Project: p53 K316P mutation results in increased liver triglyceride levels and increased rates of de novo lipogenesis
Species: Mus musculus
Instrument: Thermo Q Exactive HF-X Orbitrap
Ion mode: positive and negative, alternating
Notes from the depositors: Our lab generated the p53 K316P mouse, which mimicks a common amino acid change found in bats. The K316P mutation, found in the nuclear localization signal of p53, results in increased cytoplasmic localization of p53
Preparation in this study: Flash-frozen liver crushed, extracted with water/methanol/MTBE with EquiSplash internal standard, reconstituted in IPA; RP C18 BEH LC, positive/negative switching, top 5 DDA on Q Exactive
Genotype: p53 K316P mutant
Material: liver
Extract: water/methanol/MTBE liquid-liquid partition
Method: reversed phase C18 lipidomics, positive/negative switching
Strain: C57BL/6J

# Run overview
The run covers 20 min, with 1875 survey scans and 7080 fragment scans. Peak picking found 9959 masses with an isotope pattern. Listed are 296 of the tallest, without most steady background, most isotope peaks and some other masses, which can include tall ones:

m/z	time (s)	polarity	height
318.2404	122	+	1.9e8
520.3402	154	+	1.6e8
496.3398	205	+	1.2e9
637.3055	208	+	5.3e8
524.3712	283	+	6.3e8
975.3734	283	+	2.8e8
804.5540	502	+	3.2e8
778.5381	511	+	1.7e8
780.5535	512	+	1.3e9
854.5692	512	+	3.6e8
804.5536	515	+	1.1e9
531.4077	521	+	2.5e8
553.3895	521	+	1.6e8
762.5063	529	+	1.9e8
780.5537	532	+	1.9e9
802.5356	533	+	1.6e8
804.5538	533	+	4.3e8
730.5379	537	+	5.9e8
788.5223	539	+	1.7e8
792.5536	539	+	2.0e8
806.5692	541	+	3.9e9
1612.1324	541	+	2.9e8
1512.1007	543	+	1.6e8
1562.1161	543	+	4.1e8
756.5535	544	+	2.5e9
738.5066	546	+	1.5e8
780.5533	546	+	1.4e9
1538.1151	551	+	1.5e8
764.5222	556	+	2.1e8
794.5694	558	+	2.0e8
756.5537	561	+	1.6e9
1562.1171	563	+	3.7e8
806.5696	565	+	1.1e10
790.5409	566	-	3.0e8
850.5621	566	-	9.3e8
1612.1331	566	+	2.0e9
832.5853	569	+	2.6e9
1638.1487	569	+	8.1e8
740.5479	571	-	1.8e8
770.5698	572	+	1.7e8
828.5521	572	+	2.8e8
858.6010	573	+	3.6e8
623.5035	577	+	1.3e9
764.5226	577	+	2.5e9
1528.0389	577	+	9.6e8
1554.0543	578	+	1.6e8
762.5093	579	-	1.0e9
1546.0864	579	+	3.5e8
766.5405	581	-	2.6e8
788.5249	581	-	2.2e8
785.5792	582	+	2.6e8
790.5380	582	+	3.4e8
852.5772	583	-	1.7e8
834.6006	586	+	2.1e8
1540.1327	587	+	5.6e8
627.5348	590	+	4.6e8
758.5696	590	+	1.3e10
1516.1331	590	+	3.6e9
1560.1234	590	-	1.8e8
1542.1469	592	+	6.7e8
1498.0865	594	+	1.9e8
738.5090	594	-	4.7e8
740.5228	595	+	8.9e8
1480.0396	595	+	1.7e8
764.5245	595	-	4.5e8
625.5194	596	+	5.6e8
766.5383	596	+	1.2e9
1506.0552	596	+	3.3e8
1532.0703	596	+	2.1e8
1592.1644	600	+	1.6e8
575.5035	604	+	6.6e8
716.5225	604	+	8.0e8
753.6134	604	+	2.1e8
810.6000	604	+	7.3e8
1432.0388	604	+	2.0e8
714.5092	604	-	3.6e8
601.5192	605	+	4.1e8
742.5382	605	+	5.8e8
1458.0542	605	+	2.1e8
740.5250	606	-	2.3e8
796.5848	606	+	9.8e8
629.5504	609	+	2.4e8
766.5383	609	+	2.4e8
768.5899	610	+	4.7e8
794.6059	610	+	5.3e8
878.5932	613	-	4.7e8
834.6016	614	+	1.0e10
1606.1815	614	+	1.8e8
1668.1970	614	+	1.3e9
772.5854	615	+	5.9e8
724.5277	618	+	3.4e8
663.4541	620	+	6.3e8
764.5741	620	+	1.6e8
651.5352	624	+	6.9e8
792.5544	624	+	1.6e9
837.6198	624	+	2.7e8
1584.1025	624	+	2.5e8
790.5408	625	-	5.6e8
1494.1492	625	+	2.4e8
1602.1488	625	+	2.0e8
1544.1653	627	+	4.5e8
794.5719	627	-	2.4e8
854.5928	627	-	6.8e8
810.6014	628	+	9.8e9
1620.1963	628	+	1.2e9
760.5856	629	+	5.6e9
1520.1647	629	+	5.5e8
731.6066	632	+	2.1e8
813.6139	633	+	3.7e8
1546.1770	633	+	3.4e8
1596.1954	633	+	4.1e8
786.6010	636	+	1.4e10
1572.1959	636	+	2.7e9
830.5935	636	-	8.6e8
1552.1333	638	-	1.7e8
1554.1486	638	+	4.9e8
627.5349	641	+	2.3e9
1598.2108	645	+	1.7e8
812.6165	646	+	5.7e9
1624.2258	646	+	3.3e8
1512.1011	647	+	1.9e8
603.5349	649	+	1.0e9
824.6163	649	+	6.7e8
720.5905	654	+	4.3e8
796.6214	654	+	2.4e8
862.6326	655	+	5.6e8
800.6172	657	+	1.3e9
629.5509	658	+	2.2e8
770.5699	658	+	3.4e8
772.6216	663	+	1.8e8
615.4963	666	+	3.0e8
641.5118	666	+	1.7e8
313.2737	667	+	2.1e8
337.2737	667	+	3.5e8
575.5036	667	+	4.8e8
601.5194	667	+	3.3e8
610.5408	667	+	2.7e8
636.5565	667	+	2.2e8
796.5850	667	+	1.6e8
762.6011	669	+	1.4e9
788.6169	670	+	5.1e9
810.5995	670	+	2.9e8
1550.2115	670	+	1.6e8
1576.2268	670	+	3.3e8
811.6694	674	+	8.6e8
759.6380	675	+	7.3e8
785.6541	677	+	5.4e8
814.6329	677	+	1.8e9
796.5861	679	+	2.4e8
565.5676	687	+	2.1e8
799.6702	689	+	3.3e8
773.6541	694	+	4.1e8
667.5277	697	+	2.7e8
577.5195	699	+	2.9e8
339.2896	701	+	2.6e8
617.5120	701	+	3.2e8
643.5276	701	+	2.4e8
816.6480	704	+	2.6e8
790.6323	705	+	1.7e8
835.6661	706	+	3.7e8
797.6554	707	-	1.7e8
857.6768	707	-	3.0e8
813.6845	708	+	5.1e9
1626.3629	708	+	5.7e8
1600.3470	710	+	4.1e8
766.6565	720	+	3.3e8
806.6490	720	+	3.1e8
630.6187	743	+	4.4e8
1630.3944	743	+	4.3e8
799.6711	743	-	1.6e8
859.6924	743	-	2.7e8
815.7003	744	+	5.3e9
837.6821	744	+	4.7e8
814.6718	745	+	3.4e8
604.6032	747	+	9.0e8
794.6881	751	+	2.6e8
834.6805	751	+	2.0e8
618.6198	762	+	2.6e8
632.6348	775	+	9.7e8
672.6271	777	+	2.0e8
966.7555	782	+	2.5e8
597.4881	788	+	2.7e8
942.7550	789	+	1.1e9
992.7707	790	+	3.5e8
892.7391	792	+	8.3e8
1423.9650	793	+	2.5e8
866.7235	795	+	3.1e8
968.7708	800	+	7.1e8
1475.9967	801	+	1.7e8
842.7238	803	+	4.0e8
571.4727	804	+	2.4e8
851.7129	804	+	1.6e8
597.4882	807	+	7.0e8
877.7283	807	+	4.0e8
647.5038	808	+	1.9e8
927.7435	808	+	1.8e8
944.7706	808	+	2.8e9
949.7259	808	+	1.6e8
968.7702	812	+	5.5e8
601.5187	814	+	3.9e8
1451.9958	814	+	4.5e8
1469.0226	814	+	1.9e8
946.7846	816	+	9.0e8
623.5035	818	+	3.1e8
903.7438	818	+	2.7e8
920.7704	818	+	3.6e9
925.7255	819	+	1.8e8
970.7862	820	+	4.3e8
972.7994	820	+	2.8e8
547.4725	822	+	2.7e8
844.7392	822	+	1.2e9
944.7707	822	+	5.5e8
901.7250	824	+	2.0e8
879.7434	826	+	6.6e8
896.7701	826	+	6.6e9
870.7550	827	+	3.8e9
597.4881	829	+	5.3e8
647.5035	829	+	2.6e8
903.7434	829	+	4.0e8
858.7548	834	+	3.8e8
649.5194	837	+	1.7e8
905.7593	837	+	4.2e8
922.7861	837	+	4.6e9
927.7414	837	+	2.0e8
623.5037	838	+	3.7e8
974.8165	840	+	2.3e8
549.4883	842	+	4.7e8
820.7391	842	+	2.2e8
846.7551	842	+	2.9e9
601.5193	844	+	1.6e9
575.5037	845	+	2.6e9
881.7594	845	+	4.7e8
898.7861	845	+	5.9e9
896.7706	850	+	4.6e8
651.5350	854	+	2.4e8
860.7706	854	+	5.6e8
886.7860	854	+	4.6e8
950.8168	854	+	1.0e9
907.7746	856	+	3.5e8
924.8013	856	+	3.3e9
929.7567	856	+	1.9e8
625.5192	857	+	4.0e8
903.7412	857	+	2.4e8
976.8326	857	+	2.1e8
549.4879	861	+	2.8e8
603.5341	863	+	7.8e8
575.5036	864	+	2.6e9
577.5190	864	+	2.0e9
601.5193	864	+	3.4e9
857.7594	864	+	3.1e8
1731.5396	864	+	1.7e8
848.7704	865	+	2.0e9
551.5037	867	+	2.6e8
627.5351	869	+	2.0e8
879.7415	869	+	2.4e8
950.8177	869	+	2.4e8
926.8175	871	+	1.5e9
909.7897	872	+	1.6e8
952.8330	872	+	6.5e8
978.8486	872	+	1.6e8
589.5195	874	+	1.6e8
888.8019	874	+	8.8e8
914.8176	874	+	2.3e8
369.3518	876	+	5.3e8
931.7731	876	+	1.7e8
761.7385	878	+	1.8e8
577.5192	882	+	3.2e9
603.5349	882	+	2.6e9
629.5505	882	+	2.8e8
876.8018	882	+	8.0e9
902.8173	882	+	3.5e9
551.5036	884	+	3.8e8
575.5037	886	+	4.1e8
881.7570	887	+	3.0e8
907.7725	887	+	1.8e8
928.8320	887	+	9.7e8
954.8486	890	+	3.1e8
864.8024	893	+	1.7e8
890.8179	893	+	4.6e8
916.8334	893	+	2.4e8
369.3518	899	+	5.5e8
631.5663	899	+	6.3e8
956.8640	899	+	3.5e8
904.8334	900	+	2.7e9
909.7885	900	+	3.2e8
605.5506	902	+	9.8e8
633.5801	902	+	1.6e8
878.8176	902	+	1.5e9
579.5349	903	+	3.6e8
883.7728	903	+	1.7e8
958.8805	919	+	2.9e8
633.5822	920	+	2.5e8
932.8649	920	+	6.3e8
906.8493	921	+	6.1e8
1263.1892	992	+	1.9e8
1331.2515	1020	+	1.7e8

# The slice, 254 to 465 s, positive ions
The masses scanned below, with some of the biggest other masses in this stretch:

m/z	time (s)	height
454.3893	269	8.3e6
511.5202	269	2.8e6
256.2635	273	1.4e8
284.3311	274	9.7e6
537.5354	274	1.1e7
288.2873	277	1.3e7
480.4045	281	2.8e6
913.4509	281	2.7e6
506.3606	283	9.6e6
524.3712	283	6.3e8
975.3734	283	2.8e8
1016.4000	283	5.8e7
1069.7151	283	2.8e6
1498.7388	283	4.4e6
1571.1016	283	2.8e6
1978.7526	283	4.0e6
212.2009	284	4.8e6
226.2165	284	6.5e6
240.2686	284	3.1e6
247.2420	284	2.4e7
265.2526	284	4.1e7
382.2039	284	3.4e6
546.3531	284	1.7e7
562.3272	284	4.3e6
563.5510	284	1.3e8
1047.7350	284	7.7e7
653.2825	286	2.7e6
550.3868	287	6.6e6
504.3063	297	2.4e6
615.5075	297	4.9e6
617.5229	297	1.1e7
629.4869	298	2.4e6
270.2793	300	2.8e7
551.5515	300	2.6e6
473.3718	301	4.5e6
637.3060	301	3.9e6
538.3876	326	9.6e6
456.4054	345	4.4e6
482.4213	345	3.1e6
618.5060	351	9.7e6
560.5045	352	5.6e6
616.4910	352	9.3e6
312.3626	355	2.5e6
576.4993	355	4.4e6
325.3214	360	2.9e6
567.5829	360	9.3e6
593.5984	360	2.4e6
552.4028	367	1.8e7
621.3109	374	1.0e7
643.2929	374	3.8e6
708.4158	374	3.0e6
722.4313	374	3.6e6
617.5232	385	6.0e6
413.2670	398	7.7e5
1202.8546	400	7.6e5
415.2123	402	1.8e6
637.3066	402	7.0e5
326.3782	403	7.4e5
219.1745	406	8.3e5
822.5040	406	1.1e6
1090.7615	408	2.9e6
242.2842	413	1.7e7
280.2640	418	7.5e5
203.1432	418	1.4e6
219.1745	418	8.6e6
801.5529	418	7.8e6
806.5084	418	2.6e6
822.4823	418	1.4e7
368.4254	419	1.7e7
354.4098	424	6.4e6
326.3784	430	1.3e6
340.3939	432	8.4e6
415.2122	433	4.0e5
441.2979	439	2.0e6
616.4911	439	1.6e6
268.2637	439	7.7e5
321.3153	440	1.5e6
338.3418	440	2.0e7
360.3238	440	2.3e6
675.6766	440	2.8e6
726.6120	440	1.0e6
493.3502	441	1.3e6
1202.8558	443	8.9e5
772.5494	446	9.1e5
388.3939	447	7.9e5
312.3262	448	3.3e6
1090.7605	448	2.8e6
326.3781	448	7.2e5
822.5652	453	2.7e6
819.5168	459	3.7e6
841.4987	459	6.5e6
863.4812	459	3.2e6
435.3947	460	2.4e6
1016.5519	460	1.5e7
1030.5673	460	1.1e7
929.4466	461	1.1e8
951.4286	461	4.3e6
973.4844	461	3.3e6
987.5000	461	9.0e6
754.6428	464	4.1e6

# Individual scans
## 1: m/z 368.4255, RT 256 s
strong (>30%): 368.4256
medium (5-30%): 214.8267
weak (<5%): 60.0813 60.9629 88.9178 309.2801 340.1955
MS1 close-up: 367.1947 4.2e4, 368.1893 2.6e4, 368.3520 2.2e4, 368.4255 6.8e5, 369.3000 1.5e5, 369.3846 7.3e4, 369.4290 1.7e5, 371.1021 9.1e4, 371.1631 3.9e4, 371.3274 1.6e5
Tentative composition C25H54N+. This scan alone may not settle the call.

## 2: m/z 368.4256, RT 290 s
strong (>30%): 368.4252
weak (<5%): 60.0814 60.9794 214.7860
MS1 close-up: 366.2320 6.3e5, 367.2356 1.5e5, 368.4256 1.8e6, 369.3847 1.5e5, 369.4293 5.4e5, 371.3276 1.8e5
Tentative composition C25H54N+. This scan alone may not settle the call.

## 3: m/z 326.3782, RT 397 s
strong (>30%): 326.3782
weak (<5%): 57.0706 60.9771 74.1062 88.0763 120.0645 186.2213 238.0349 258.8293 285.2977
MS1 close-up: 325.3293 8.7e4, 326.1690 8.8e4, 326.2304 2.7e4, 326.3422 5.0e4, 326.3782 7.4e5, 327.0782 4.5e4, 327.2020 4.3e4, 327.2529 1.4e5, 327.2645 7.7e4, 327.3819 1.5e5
Tentative composition C22H48N+.

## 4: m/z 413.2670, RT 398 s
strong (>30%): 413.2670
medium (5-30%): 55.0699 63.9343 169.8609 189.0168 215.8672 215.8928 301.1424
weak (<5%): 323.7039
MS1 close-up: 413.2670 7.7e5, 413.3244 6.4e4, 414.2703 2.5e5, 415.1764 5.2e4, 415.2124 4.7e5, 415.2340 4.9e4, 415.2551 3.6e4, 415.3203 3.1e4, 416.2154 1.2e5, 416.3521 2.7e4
[M+Na]+ of C24H38O4; a weak lead is Dioctyl Phthalate, CCCCCCCCOC(=O)c1ccccc1C(=O)OCCCCCCCC or something close to it.

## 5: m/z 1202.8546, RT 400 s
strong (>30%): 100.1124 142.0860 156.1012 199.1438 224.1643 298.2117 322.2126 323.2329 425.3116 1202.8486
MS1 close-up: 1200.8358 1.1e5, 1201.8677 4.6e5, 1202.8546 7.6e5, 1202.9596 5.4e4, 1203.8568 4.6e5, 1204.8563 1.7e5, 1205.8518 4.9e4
Ion C62H112N11O12+, likely [M+H]+ of C62H111N11O12; structure open. Estimated probability 0.93. Class: Peptidomimetics. This scan alone may not settle the call.
Peak assignments: 1202.8486: C62H112N11O12+ precursor; 298.2117: C11H24N9O+; 142.0860: C7H12NO2+; 100.1124: C6H14N+

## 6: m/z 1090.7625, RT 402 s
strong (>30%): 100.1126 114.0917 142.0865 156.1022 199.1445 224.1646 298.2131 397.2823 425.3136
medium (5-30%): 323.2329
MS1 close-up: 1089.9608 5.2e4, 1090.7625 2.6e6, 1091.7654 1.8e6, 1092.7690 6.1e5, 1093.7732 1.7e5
Ion C55H100N11O11+, likely [M+H]+ of C55H99N11O11; structure open. Estimated probability 0.78.
Peak assignments: 298.2131: C15H28N3O3+; 224.1646: C13H22NO2+; 199.1445: C10H19N2O2+; 156.1022: C8H14NO2+; 142.0865: C7H12NO2+; 114.0917: C6H12NO+; 100.1126: C6H14N+
Chance of each structure for C55H99N11O11 [M+H]+: 0.17 CCC1NC(=O)CN(C)C(=O)C(C(C)C)N(C)C(=O)C(CC(C)C)N(C)C(=O)C(CC(C)C)N(C)C(=O)C(C)NC(=O)C(C)NC(=O)C(CC(C)C)N(C)C(=O)C(C(C)C)NC(=O)C(CC(C)C)N(C)C(=O)CN(C)C1=O; 0.83 other

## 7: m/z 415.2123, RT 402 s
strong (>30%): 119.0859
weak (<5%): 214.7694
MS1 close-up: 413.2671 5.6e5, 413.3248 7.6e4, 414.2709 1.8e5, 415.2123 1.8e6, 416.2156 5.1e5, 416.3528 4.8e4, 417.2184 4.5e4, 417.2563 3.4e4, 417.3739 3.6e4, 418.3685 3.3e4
Tentative composition C24H31O6+. Estimated probability 0.66.
Peak assignments: 119.0859: C9H11+
Chance of each structure for C24H30O6 [M+H]+: 0.22 CCc1ccc(C2OC3COC(c4ccc(CC)cc4)OC3C(C(O)CO)O2)cc1; 0.06 Dimethyldibenzylidene sorbitol, Cc1ccc(C2OC3COC(c4ccc(C)c(C)c4)OC3C(C(O)CO)O2)cc1C; 0.72 other

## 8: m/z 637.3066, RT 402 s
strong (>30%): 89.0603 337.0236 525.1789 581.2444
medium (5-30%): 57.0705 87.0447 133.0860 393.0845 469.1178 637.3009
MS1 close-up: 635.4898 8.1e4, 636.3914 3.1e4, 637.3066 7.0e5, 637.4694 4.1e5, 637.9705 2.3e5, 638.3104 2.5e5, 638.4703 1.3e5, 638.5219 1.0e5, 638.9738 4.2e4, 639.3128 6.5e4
[M+H]+ of C33H50O8P2; best candidate, uncertain: CC(C)(C)c1ccc(OP2(=O)OCC3(CO2)COP(=O)(Oc2ccc(C(C)(C)C)cc2C(C)(C)C)OC3)c(C(C)(C)C)c1. Estimated probability 0.61.
Peak assignments: 637.3009: C33H51O8P2+ precursor; 581.2444: C29H43O8P2+ loss of C4H8; 469.1178: C21H27O8P2+ loss of C12H24; 337.0236: C11H15O8P2+; 87.0447: C4H7O2+; 57.0705: C4H9+
Chance of each structure for C33H50O8P2 [M+H]+: 0.61 CC(C)(C)c1ccc(OP2(=O)OCC3(CO2)COP(=O)(Oc2ccc(C(C)(C)C)cc2C(C)(C)C)OC3)c(C(C)(C)C)c1; 0.39 other

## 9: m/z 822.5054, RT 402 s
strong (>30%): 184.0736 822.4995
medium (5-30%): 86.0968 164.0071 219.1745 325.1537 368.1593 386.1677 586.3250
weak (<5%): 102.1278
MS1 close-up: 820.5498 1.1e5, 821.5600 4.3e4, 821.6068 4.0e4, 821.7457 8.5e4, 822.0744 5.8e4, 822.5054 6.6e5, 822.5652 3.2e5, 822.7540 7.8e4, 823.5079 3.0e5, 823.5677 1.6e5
Fragments are those of a phosphatidylcholine. Mass fits PC 40:12, C48H72NO8P, as [M+H]+.
Peak assignments: 586.3250: C37H47O4P+•; 219.1745: C15H23O+; 184.0736: C5H15NO4P+; 102.1278: C6H16N+; 86.0968: C5H12N+

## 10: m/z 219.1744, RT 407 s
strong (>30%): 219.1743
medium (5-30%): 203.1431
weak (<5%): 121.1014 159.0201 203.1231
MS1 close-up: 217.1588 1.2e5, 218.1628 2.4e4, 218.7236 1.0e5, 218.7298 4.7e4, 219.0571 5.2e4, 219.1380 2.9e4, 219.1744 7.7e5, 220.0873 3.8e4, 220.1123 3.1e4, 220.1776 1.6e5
The ion is C15H23O+. Estimated probability 0.98.
Peak assignments: 219.1743: C15H23O+ precursor; 203.1431: C14H19O+ loss of CH4; 121.1014: C9H13+ loss of C6H10O
Chance of each structure for C15H22O [M+H]+: 0.11 2,2,3,4,5,6,7-heptamethyl-4H-1-benzofuran, CC1=C2OC(C)(C)C(C)=C2C(C)C(C)=C1C; 0.06 CC=CC1CC=C2C(CCC(C)C2C=O)C1; 0.05 2-[1-methyl-2,4-bis(prop-1-en-2-yl)cyclohexyl]ethenone, C=C(C)C1CCC(C)(C=C=O)C(C(=C)C)C1; 0.78 other

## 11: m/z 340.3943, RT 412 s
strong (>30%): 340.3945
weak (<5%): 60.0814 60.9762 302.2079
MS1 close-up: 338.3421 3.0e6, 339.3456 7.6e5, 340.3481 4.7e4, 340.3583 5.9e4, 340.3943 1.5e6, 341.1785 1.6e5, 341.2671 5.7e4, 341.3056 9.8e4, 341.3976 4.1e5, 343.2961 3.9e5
Tentative composition C23H50N+. This scan alone may not settle the call.

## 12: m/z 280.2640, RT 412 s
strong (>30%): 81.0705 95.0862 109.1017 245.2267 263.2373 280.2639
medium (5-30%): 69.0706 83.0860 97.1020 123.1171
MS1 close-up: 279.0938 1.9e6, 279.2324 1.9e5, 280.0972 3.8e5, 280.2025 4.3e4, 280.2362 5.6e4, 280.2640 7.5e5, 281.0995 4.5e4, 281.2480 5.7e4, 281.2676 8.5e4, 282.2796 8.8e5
The ion is C18H34NO+. Estimated probability 1.00. Class: Fatty Acyls.
Peak assignments: 280.2639: C18H34NO+ precursor; 263.2373: C18H31O+ loss of NH3; 245.2267: C18H29+ loss of H2O + NH3; 123.1171: C9H15+ loss of C9H19NO; 109.1017: C8H13+ loss of C10H21NO; 97.1020: C7H13+ loss of C11H21NO; 95.0862: C7H11+ loss of C11H23NO; 83.0860: C6H11+ loss of C12H23NO; 81.0705: C6H9+ loss of C12H25NO; 69.0706: C5H9+

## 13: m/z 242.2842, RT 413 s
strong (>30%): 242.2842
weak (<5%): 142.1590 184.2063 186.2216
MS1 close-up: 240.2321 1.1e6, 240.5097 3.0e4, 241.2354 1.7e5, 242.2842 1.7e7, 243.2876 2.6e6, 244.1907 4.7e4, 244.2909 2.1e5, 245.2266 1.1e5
[M]+ of C16H36N; probably Tetrabutylammonium, CCCC[N+](CCCC)(CCCC)CCCC or a near isomer. Estimated probability 0.88. Class: Organonitrogen compounds.
Peak assignments: 242.2842: C16H36N+ precursor; 186.2216: C12H28N+ loss of C4H8; 184.2063: C12H26N+ loss of C4H10; 142.1590: C9H20N+ loss of C7H16
Chance of each structure for C16H36N [M]+: 0.48 Tetrabutylammonium, CCCC[N+](CCCC)(CCCC)CCCC; 0.52 other

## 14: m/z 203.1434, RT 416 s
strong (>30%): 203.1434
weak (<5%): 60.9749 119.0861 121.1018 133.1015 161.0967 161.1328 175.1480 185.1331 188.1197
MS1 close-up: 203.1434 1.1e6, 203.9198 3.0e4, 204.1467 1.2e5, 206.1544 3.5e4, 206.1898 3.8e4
The ion is C14H19O+. Estimated probability 0.99.
Peak assignments: 203.1434: C14H19O+ precursor; 188.1197: C13H16O+•; 185.1331: C14H17+ loss of H2O; 175.1480: C13H19+ loss of CO; 161.1328: C12H17+ loss of C2H2O; 161.0967: C11H13O+ loss of C3H6; 133.1015: C10H13+ loss of C4H6O; 121.1018: C9H13+ loss of C5H6O; 119.0861: C9H11+ loss of C5H8O

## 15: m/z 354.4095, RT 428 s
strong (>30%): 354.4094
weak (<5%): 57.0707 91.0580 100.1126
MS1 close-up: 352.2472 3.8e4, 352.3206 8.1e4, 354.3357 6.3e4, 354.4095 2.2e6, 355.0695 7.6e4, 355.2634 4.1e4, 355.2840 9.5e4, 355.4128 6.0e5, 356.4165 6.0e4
The ion is C24H52N+. Estimated probability 0.92. Class: Organonitrogen compounds.
Peak assignments: 354.4094: C24H52N+ precursor; 100.1126: C6H14N+; 57.0707: C4H9+

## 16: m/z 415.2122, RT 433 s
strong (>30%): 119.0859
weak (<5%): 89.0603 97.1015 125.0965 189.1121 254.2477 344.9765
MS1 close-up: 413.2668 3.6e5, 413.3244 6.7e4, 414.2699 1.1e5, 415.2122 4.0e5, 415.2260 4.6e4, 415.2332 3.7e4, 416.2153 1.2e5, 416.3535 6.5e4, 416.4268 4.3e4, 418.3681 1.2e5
Tentative composition C24H31O6+. Estimated probability 0.82.
Peak assignments: 125.0965: C8H13O+; 119.0859: C9H11+
Chance of each structure: 0.34 Schizandrin, COc1cc2c(c(OC)c1OC)-c1c(cc(OC)c(OC)c1OC)CC(C)(O)C(C)C2 as [M+H-H2O]+; 0.12 Dimethyldibenzylidene sorbitol, Cc1ccc(C2OC3COC(c4ccc(C)c(C)c4)OC3C(C(O)CO)O2)cc1C as [M+H]+; 0.04 CCc1ccc(C2OC3COC(c4ccc(CC)cc4)OC3C(C(O)CO)O2)cc1 as [M+H]+; 0.50 other

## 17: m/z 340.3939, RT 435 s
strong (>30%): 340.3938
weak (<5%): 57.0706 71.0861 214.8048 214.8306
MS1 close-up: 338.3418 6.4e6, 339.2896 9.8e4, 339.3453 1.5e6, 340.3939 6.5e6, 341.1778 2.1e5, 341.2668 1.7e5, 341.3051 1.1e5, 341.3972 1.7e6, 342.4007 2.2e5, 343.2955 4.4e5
Tentative composition C23H50N+. Estimated probability 0.64.
Peak assignments: 340.3938: C23H50N+ precursor; 71.0861: C5H11+; 57.0706: C4H9+

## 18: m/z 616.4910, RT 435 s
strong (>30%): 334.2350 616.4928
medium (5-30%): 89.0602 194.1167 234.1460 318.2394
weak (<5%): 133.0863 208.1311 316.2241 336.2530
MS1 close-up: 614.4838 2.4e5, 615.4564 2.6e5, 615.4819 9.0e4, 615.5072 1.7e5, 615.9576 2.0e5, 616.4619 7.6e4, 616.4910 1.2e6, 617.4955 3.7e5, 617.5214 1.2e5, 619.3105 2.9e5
Fragments with one fitting formula: 133.0863 C6H13O3+, 89.0602 C4H9O2+.

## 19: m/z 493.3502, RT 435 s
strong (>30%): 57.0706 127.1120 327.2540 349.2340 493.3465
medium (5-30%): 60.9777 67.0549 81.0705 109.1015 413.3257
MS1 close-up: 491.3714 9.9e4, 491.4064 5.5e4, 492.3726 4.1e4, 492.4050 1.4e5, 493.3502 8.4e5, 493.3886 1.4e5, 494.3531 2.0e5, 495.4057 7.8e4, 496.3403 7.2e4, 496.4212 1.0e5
Fragments with one fitting formula: 109.1015 C8H13+, 81.0705 C6H9+, 67.0549 C5H7+, 57.0706 C4H9+.

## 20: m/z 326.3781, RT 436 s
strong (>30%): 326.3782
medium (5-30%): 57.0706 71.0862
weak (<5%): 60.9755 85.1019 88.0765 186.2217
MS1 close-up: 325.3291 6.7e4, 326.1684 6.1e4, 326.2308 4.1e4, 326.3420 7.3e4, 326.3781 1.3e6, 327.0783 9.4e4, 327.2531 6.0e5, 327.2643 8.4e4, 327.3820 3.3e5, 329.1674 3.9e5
The ion is C22H48N+. Estimated probability 0.99. Class: Organonitrogen compounds.
Peak assignments: 326.3782: C22H48N+ precursor; 186.2217: C12H28N+ loss of C10H20; 85.1019: C6H13+; 71.0862: C5H11+; 57.0706: C4H9+

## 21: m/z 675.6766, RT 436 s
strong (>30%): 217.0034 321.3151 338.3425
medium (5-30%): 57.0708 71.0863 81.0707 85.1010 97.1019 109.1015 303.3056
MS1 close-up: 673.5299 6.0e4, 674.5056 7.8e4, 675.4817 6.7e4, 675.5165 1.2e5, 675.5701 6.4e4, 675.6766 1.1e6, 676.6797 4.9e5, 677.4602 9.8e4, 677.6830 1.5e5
The ion is C44H87N2O2+. This scan alone may not settle the call. Estimated probability 0.97.
Peak assignments: 338.3425: C22H44NO+; 321.3151: C22H41O+; 303.3056: C22H39+; 109.1015: C8H13+; 97.1019: C7H13+; 85.1010: C6H13+; 81.0707: C6H9+; 71.0863: C5H11+; 57.0708: C4H9+

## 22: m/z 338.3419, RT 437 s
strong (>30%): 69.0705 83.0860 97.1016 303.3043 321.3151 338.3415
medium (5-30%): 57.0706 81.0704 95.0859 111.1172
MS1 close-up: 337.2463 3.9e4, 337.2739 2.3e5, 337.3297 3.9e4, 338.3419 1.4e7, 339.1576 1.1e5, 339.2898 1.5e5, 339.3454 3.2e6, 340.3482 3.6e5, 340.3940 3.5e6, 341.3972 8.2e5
The ion is C22H44NO+. Estimated probability 1.00. Class: Fatty Acyls.
Peak assignments: 338.3415: C22H44NO+ precursor; 321.3151: C22H41O+ loss of NH3; 303.3043: C22H39+ loss of H2O + NH3; 111.1172: C8H15+; 97.1016: C7H13+; 95.0859: C7H11+; 83.0860: C6H11+; 81.0704: C6H9+; 69.0705: C5H9+; 57.0706: C4H9+

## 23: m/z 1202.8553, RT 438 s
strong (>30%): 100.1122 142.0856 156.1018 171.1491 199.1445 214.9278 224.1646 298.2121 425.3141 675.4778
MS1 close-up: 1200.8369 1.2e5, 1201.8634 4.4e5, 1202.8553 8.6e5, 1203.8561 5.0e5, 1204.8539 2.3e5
Ion C62H112N11O12+, likely [M+H]+ of C62H111N11O12; structure open. Estimated probability 0.93. Class: Peptidomimetics. This scan alone may not settle the call.
Peak assignments: 224.1646: C13H22NO2+; 199.1445: C10H19N2O2+; 171.1491: C9H19N2O+; 156.1018: C8H14NO2+; 100.1122: C6H14N+

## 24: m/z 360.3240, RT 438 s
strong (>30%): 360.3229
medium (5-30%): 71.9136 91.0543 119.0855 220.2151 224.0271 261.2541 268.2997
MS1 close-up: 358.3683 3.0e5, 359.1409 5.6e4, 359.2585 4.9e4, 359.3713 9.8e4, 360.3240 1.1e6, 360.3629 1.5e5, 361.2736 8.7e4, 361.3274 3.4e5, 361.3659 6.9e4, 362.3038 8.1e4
Appears at about the same time as scan 22, and together they fit one molecule, C22H43NO, as [M+H]+ there and [M+Na]+ here. A weak lead: FA 22:1 amide, C22H43NO, [M+Na]+. This ion alone may not settle the call. Estimated probability 0.91.
Peak assignments: 360.3229: C22H43NNaO+ precursor; 268.2997: C18H38N+ loss of C4H5NaO; 119.0855: C9H11+; 91.0543: C7H7+

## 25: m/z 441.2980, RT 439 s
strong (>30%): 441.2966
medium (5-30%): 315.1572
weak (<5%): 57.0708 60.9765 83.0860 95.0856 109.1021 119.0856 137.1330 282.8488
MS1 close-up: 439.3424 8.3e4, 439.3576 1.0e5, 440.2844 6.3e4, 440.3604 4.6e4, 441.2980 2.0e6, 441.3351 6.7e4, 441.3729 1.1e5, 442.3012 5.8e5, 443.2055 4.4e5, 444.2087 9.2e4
Tentative composition C26H42NaO4+. Estimated probability 0.71. Class: Benzene and substituted derivatives.
Peak assignments: 441.2966: C26H42NaO4+ precursor; 315.1572: C17H24NaO4+ loss of C9H18; 137.1330: C10H17+; 119.0856: C9H11+; 109.1021: C8H13+; 95.0856: C7H11+; 83.0860: C6H11+; 57.0708: C4H9+
Chance of each structure for C26H42O4 [M+Na]+: 0.34 Diisononyl phthalate, CC(C)CCCCCCOC(=O)c1ccccc1C(=O)OCCCCCCC(C)C; 0.04 bis(2-ethylheptyl) benzene-1,2-dicarboxylate, CCCCCC(CC)COC(=O)c1ccccc1C(=O)OCC(CC)CCCCC; 0.04 Bis(3,5,5-trimethylhexyl) phthalate, CC(CCOC(=O)c1ccccc1C(=O)OCCC(C)CC(C)(C)C)CC(C)(C)C; 0.03 bis(2,5-dimethylheptyl) benzene-1,2-dicarboxylate, CCC(C)CCC(C)COC(=O)c1ccccc1C(=O)OCC(C)CCC(C)CC; 0.55 other

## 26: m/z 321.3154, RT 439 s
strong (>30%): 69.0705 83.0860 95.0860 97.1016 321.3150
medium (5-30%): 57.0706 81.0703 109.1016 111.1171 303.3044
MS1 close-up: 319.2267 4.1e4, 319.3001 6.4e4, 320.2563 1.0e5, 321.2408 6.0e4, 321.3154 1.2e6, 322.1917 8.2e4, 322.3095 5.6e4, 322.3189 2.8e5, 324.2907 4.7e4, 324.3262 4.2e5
Comes out with scan 21, which has this ion among its fragments, so it may be a piece formed before the scan. Without that clue: The ion is C22H41O+. Estimated probability 1.00.
Peak assignments: 321.3150: C22H41O+ precursor; 303.3044: C22H39+ loss of H2O; 111.1171: C8H15+; 109.1016: C8H13+; 97.1016: C7H13+; 95.0860: C7H11+; 83.0860: C6H11+; 81.0703: C6H9+; 69.0705: C5H9+; 57.0706: C4H9+

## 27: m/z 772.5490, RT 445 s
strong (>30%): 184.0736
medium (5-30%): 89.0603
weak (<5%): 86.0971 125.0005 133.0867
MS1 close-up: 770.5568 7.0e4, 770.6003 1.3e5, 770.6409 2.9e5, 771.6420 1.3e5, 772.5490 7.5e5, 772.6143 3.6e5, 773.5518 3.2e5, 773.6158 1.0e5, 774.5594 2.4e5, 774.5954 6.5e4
Probably PC 34:3;O, C42H78NO9P, as [M+H]+. Estimated probability 0.84.
Peak assignments: 184.0736: C5H15NO4P+; 86.0971: C5H12N+

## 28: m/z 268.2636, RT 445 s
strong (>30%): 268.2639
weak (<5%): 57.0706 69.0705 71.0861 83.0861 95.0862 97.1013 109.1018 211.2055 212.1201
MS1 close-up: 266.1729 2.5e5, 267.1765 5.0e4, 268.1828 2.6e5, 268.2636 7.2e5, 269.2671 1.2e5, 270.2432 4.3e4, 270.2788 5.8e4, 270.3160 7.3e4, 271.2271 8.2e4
The ion is C17H34NO+. Estimated probability 1.00.
Peak assignments: 268.2639: C17H34NO+ precursor; 211.2055: C14H27O+ loss of C3H7N; 109.1018: C8H13+ loss of C9H21NO; 97.1013: C7H13+ loss of C10H21NO; 95.0862: C7H11+ loss of C10H23NO; 83.0861: C6H11+ loss of C11H23NO; 71.0861: C5H11+ loss of C12H23NO; 69.0705: C5H9+ loss of C12H25NO; 57.0706: C4H9+

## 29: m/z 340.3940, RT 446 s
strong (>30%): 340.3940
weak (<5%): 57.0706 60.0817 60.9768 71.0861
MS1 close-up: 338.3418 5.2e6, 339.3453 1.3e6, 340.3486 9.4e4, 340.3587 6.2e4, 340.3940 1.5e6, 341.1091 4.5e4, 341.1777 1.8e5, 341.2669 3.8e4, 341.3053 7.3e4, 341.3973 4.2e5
Tentative composition C23H50N+. Estimated probability 0.70.
Peak assignments: 340.3940: C23H50N+ precursor; 71.0861: C5H11+; 60.0817: C3H10N+; 57.0706: C4H9+

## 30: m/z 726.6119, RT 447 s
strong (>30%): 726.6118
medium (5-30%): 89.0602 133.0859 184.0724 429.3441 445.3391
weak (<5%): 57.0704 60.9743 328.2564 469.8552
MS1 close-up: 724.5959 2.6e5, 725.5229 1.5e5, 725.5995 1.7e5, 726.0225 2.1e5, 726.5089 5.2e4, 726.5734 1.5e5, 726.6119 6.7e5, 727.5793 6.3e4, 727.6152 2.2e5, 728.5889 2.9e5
Fragments with one fitting formula: 89.0602 C4H9O2+, 57.0704 C4H9+.

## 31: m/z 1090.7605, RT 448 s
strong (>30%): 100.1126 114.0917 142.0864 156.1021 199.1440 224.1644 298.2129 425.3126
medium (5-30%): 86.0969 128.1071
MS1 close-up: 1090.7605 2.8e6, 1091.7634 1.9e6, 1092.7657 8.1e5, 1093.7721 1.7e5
Ion C55H100N11O11+, likely [M+H]+ of C55H99N11O11; structure open. Estimated probability 0.78.
Peak assignments: 298.2129: C15H28N3O3+; 199.1440: C10H19N2O2+; 156.1021: C8H14NO2+; 142.0864: C7H12NO2+; 128.1071: C7H14NO+; 114.0917: C6H12NO+; 100.1126: C6H14N+; 86.0969: C5H12N+
Chance of each structure for C55H99N11O11 [M+H]+: 0.17 CCC1NC(=O)CN(C)C(=O)C(C(C)C)N(C)C(=O)C(CC(C)C)N(C)C(=O)C(CC(C)C)N(C)C(=O)C(C)NC(=O)C(C)NC(=O)C(CC(C)C)N(C)C(=O)C(C(C)C)NC(=O)C(CC(C)C)N(C)C(=O)CN(C)C1=O; 0.83 other

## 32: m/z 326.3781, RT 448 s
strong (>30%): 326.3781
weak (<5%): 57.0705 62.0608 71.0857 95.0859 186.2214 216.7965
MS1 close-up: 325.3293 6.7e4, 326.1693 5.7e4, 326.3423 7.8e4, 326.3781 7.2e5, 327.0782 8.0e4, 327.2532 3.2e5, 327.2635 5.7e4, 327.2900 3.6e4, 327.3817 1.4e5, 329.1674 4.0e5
The ion is C22H48N+.

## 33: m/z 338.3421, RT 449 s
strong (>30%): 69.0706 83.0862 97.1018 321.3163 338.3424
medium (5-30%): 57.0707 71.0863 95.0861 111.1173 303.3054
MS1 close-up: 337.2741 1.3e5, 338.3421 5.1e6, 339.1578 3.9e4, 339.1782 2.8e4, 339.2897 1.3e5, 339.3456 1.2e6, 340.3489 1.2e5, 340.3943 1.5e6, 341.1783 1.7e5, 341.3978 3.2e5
Elutes with scan 24, and together they fit one molecule, C22H43NO, as [M+Na]+ there and [M+H]+ here. So this ion is probably C22H44NO+.
Peak assignments: 338.3424: C22H44NO+ precursor; 321.3163: C22H41O+ loss of NH3; 303.3054: C22H39+ loss of H2O + NH3; 111.1173: C8H15+; 97.1018: C7H13+; 95.0861: C7H11+; 83.0862: C6H11+; 71.0863: C5H11+; 69.0706: C5H9+; 57.0707: C4H9+

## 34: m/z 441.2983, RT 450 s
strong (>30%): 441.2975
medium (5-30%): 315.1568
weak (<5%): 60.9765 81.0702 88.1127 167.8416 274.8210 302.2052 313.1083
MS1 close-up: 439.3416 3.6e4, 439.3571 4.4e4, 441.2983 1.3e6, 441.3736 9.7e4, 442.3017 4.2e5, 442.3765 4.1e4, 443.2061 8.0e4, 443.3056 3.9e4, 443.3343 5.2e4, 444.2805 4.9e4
Ion C26H42NaO4+, likely [M+Na]+ of C26H42O4; structure open.

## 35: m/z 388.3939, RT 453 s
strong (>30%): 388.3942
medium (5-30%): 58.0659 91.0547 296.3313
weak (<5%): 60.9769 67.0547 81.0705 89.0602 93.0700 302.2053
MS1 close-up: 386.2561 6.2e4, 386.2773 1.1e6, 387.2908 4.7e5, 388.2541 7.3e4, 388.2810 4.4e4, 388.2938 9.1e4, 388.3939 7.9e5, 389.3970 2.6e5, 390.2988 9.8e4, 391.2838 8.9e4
The ion is C27H50N+. Estimated probability 1.00. Class: Benzene and substituted derivatives.
Peak assignments: 388.3942: C27H50N+ precursor; 296.3313: C20H42N+ loss of C7H8; 93.0700: C7H9+; 91.0547: C7H7+; 81.0705: C6H9+; 67.0547: C5H7+; 58.0659: C3H8N+

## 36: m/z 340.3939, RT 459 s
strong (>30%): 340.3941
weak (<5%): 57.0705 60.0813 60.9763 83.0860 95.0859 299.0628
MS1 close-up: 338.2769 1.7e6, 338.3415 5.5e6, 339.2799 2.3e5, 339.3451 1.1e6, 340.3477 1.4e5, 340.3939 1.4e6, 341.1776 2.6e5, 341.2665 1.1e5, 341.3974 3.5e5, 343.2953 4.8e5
Tentative composition C23H50N+. This scan alone may not settle the call. Estimated probability 0.85.
Peak assignments: 340.3941: C23H50N+ precursor; 83.0860: C6H11+; 60.0813: C3H10N+; 57.0705: C4H9+

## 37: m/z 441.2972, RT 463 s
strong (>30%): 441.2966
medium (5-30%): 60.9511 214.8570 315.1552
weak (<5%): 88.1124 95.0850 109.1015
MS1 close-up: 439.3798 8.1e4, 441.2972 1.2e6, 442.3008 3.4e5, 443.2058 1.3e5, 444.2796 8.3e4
The ion is C26H42NaO4+. This scan alone may not settle the call.

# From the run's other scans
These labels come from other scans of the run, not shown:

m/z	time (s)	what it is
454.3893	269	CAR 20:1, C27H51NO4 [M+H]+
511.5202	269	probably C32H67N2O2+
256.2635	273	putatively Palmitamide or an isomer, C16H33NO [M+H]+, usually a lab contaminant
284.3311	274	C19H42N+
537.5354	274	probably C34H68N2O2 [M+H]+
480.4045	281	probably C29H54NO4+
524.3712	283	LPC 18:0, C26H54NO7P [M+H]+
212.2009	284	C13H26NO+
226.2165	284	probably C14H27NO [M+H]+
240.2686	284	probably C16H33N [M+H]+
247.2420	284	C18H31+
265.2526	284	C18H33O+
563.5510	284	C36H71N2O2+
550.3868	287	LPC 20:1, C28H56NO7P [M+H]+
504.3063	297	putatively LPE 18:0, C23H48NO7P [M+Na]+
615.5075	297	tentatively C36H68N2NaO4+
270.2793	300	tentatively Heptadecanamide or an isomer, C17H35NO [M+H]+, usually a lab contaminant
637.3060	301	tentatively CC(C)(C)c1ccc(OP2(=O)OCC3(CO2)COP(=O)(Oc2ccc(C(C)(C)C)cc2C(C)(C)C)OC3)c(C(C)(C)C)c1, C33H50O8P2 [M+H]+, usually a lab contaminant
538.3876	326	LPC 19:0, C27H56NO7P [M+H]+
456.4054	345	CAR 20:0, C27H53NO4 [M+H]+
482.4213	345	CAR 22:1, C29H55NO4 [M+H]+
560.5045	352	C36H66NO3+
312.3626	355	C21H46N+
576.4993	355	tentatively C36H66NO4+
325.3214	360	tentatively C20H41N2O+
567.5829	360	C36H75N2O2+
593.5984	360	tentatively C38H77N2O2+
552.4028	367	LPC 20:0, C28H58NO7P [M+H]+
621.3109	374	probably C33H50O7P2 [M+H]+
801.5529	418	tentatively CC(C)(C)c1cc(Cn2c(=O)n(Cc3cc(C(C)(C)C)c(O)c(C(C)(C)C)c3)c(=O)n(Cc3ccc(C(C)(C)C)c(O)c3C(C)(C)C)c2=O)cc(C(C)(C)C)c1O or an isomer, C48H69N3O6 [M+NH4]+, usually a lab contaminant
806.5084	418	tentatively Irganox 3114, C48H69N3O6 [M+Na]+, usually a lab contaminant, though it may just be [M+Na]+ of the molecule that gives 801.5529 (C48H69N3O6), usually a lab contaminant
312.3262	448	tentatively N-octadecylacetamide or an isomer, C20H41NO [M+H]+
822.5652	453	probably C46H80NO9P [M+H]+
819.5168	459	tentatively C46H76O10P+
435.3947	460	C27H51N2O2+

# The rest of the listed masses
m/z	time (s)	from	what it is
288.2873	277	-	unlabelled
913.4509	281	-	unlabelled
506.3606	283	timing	probably [M+H-H2O]+ of the molecule that gives 524.3712 (LPC 18:0)
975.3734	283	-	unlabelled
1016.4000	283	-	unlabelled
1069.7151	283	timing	probably [2M+Na]+ of the molecule that gives 524.3712 (LPC 18:0)
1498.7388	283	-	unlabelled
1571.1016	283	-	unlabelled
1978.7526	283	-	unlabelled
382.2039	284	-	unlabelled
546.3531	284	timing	probably [M+Na]+ of the molecule that gives 524.3712 (LPC 18:0)
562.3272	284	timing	probably [M+K]+ of the molecule that gives 524.3712 (LPC 18:0)
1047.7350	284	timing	probably [2M+H]+ of the molecule that gives 524.3712 (LPC 18:0)
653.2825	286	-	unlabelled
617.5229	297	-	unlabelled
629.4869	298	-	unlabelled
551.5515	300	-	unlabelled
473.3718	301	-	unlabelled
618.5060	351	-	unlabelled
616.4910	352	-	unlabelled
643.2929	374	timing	probably [M+Na]+ of the molecule that gives 621.3109 (C33H50O7P2)
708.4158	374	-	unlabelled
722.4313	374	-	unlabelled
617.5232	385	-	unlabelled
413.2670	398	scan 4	tentatively Dioctyl Phthalate or an isomer, C24H38O4 [M+Na]+, usually a lab contaminant
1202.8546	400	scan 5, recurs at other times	probably C62H111N11O12 [M+H]+ (perhaps background, or a peak's tail)
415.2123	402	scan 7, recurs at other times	tentatively C24H31O6+ (perhaps background, or a peak's tail)
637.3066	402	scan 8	tentatively CC(C)(C)c1ccc(OP2(=O)OCC3(CO2)COP(=O)(Oc2ccc(C(C)(C)C)cc2C(C)(C)C)OC3)c(C(C)(C)C)c1, C33H50O8P2 [M+H]+, usually a lab contaminant
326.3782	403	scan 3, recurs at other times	tentatively C22H48N+ (perhaps background, or a peak's tail)
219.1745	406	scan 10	C15H23O+
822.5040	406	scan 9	PC 40:12, C48H72NO8P [M+H]+
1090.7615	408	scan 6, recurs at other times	probably C55H99N11O11 [M+H]+ (perhaps background, or a peak's tail)
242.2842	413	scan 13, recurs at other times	likely Tetrabutylammonium or an isomer, C16H36N [M]+, usually a lab contaminant (perhaps background, or a peak's tail)
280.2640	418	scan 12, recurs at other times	C18H34NO+ (perhaps background, or a peak's tail)
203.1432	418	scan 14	C14H19O+
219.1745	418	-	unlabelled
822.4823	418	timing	probably [M+K]+ of the molecule that gives 801.5529 (C48H69N3O6), usually a lab contaminant
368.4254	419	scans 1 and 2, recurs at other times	tentatively C25H54N+ (perhaps background, or a peak's tail)
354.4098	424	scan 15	C24H52N+
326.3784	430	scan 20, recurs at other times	C22H48N+ (perhaps background, or a peak's tail)
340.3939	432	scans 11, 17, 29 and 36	tentatively C23H50N+
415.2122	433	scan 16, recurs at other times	tentatively C24H31O6+ (perhaps background, or a peak's tail)
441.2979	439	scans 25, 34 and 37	probably C26H42O4 [M+Na]+
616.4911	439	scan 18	unlabelled
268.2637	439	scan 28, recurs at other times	C17H34NO+ (perhaps background, or a peak's tail)
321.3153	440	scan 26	C22H41O+
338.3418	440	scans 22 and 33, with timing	probably [M+H]+ of the molecule that gives 360.3238 (tentatively FA 22:1 amide), usually a lab contaminant
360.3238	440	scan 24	tentatively FA 22:1 amide, C22H43NO [M+Na]+, usually a lab contaminant
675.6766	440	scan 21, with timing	probably [2M+H]+ of the molecule that gives 360.3238 (tentatively FA 22:1 amide), usually a lab contaminant
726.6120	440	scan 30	unlabelled
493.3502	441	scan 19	unlabelled
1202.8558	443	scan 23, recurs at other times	probably C62H111N11O12 [M+H]+ (perhaps background, or a peak's tail)
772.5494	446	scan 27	likely PC 34:3;O, C42H78NO9P [M+H]+
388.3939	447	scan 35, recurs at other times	C27H50N+ (perhaps background, or a peak's tail)
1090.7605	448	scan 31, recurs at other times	probably C55H99N11O11 [M+H]+ (perhaps background, or a peak's tail)
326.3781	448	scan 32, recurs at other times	probably C22H48N+ (perhaps background, or a peak's tail)
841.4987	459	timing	probably [M+Na]+ of the molecule that gives 819.5168 (tentatively C46H75O10P)
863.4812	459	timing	probably [M+2Na-H]+ of the molecule that gives 819.5168 (tentatively C46H75O10P)
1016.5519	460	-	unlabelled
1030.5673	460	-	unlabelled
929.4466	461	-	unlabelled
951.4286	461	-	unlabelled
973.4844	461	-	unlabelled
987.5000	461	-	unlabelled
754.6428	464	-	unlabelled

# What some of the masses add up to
- At 283 s, 6 masses probably come from one molecule, LPC 18:0 (C26H54NO7P): 524.3712 [M+H]+, 546.3531 [M+Na]+, 562.3272 [M+K]+, 506.3606 [M+H-H2O]+, 1047.7350 [2M+H]+ and 1069.7151 [2M+Na]+.
- At 374 s, 2 masses probably come from one molecule, C33H50O7P2: 621.3109 [M+H]+ and 643.2929 [M+Na]+.
- At 418 s, 2 masses probably come from one molecule, tentatively CC(C)(C)c1cc(Cn2c(=O)n(Cc3cc(C(C)(C)C)c(O)c(C(C)(C)C)c3)c(=O)n(Cc3ccc(C(C)(C)C)c(O)c3C(C)(C)C)c2=O)cc(C(C)(C)C)c1O or an isomer (C48H69N3O6), usually a lab contaminant: 801.5529 [M+NH4]+ and 822.4823 [M+K]+.
- At 440 s, 3 masses probably come from one molecule, tentatively FA 22:1 amide (C22H43NO), usually a lab contaminant: 360.3238 [M+Na]+, 338.3418 [M+H]+ and 675.6766 [2M+H]+.
- At 459 s, 3 masses probably come from one molecule, C46H75O10P: 819.5168 [M+H]+, 841.4987 [M+Na]+ and 863.4812 [M+2Na-H]+.